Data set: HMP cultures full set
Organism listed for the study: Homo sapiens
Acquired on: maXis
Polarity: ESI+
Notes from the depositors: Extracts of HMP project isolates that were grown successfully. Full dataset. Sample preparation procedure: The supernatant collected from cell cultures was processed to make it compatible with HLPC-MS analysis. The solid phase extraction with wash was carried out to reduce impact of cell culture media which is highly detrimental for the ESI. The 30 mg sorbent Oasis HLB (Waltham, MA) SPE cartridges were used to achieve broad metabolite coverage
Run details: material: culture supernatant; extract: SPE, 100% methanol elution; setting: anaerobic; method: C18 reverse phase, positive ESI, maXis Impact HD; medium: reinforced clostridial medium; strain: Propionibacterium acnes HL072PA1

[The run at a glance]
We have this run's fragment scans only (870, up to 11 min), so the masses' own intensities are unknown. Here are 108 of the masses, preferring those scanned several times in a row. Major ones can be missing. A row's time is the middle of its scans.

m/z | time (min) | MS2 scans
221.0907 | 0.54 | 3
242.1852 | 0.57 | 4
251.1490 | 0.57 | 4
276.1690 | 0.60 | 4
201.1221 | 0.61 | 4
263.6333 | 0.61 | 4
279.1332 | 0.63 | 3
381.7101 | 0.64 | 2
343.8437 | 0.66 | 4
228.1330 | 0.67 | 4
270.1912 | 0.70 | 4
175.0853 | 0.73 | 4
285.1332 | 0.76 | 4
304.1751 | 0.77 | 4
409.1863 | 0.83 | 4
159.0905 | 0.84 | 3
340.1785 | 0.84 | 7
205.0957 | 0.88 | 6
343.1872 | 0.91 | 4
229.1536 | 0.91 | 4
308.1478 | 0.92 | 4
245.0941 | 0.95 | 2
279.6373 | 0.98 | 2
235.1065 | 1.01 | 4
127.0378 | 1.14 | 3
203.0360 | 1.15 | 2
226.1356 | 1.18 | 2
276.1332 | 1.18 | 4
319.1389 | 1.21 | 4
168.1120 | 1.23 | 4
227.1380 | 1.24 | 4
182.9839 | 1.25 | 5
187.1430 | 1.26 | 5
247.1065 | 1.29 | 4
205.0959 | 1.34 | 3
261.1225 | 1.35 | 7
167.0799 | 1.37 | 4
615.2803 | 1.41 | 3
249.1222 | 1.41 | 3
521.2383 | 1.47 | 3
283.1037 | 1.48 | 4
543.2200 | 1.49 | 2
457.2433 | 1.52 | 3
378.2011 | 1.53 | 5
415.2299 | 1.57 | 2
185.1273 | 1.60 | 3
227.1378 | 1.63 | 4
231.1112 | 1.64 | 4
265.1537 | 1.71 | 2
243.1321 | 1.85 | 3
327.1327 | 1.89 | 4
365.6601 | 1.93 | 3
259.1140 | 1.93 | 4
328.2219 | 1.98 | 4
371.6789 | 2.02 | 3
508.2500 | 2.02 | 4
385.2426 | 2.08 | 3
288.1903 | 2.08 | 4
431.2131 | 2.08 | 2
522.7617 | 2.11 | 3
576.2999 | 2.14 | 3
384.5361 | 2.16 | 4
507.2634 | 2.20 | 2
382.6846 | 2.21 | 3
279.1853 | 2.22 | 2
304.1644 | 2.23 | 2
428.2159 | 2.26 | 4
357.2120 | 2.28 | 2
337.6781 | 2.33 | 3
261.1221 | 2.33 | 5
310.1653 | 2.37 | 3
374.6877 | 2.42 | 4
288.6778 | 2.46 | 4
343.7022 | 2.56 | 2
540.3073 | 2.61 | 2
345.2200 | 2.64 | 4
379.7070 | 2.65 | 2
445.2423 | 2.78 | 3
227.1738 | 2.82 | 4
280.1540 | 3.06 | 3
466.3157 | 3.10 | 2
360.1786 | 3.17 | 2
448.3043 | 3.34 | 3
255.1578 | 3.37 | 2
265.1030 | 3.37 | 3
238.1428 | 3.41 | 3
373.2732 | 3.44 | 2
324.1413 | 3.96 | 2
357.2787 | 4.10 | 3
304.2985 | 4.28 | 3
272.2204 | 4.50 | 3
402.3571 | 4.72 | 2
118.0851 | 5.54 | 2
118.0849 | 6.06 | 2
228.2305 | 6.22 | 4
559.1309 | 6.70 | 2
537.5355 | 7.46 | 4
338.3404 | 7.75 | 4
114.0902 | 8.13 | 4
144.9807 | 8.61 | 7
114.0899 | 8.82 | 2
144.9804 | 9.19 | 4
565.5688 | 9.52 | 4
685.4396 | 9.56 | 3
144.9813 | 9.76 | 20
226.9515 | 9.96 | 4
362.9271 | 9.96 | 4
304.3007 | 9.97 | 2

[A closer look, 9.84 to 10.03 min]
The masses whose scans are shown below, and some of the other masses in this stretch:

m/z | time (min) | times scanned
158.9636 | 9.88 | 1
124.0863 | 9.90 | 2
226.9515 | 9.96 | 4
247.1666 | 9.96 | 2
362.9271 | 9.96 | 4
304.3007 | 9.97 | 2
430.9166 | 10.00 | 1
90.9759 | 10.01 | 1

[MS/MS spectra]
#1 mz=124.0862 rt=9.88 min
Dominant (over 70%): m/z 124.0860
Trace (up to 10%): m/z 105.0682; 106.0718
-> The ion is C6H10N3+. This scan alone may not settle the call.

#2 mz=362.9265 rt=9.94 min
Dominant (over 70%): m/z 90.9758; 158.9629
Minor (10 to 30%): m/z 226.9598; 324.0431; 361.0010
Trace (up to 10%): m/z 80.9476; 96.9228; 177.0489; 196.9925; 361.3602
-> Reads as salt cluster ion. This scan alone may not settle the call.

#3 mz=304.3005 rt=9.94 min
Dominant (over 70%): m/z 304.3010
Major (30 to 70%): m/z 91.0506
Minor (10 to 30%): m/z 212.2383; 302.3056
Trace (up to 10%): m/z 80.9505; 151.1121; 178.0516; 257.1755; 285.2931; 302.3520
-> The ion is C21H38N+.

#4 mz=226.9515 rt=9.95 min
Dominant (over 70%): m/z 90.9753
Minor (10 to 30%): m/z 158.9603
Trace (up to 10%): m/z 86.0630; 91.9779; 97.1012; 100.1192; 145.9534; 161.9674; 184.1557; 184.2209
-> Reads as salt cluster ion.

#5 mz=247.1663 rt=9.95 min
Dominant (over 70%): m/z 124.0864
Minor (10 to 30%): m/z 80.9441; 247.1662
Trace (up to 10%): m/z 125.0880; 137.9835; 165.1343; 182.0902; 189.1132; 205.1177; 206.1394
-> The ion is C12H19N6+. This scan alone may not settle the call.
Peaks:
  124.0864 C6H10N3+ (C6H9N3 lost)
  189.1132 C10H13N4+ (C2H6N2 lost)
  206.1394 C10H16N5+ (C2H3N lost)
  247.1662 C12H19N6+ precursor

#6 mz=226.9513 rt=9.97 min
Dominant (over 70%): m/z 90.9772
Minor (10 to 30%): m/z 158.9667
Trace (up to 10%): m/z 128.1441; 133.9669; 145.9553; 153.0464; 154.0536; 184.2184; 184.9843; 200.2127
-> Reads as salt cluster ion.

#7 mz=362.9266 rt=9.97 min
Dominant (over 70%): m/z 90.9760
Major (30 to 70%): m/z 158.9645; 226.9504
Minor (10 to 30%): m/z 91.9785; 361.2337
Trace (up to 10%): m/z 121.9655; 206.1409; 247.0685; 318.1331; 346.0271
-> Reads as salt cluster ion.

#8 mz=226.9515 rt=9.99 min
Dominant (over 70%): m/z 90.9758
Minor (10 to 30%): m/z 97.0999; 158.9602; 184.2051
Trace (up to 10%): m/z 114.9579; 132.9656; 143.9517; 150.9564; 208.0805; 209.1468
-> Reads as salt cluster ion.

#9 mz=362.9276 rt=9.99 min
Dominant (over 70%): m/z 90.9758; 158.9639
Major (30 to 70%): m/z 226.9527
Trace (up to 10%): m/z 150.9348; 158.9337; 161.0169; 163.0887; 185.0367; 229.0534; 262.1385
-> Reads as salt cluster ion.

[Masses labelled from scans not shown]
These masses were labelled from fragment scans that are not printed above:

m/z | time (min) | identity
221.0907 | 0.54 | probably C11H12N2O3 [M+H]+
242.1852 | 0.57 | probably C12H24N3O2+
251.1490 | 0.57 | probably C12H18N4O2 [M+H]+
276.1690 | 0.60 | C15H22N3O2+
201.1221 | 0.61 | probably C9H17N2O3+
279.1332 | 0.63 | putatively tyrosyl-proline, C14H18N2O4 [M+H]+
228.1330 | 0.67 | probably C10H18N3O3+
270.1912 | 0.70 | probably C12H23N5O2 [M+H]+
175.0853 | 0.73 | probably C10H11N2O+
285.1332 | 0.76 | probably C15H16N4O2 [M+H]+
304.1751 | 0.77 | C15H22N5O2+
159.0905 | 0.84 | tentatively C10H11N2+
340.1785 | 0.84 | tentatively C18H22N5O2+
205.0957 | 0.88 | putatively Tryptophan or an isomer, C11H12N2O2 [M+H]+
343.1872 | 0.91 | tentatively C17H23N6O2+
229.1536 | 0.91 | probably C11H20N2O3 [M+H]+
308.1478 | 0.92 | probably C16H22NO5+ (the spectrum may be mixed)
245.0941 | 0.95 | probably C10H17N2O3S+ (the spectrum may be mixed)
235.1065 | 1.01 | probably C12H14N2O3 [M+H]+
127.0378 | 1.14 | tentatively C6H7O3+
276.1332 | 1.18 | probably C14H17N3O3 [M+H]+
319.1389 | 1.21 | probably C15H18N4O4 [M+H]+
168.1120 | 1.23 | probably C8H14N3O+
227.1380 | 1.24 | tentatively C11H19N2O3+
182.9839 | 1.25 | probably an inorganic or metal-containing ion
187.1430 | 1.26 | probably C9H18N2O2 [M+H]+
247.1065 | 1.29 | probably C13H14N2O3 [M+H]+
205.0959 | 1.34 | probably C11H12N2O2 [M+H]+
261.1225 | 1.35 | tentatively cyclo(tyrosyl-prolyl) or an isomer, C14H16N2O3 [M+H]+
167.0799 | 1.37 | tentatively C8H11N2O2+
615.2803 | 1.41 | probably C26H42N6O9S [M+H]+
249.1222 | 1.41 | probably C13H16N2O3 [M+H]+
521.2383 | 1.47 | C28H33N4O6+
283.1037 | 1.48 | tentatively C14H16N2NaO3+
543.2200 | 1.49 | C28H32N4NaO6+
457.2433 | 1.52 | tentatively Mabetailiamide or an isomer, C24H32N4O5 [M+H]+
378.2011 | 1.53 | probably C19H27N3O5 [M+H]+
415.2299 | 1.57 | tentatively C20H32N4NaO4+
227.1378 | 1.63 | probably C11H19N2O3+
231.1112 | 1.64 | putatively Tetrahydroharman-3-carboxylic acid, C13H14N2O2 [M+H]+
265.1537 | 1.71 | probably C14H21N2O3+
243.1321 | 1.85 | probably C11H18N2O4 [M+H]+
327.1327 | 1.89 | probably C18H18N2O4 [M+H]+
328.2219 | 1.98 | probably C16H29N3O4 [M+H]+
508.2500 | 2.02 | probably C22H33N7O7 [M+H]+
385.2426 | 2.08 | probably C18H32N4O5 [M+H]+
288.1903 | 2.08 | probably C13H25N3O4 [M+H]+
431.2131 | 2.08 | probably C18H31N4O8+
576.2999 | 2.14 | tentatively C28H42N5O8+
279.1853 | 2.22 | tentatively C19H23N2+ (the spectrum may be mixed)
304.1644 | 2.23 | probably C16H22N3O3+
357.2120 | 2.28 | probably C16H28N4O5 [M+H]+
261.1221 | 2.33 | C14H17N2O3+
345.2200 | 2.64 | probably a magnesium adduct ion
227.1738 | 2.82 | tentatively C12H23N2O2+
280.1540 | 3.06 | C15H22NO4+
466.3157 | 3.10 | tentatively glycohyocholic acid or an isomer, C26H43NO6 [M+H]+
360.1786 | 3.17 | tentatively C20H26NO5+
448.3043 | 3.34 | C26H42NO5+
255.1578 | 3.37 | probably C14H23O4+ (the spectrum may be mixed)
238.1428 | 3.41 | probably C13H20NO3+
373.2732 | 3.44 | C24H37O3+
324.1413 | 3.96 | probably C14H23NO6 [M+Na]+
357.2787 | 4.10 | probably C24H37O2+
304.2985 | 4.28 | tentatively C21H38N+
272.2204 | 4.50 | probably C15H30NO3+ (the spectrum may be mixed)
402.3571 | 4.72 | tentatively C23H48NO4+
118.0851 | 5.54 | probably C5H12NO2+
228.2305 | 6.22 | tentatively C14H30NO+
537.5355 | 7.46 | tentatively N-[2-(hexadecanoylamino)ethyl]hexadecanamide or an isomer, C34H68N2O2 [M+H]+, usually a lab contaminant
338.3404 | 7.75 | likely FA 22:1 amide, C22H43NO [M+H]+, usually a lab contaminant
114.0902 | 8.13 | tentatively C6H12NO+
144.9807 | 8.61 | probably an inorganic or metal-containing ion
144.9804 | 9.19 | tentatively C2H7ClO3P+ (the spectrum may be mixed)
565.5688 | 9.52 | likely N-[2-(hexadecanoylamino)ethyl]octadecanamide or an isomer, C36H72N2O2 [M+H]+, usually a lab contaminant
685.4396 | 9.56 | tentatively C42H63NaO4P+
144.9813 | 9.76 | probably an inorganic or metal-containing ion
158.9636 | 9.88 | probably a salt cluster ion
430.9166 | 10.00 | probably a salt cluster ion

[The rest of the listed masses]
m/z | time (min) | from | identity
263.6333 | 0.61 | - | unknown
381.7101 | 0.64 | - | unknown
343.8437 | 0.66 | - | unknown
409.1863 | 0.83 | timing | probably [2M+H]+ of the molecule that gives 205.0957 (putatively Tryptophan or an isomer)
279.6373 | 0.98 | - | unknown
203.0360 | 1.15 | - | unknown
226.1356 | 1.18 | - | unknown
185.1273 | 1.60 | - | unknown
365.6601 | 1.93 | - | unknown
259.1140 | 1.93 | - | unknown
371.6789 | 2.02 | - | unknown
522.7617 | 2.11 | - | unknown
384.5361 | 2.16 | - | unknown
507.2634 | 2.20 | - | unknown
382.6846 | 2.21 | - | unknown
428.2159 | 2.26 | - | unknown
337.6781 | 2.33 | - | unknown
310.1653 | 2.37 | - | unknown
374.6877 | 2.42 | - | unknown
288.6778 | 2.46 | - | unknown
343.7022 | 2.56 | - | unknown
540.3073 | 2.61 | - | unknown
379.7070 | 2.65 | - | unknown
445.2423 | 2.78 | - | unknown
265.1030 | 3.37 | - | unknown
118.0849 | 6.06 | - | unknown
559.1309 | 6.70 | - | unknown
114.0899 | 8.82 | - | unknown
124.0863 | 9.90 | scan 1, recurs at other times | probably C6H10N3+ (perhaps background, or a peak's tail)
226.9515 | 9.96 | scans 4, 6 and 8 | probably a salt cluster ion
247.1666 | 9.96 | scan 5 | probably C12H19N6+
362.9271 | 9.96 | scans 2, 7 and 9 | probably a salt cluster ion
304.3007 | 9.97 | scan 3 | probably C21H38N+
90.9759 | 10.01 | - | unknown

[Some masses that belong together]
- At 0.88 min, 2 masses probably come from one molecule, putatively Tryptophan or an isomer (C11H12N2O2): 205.0957 [M+H]+ and 409.1863 [2M+H]+.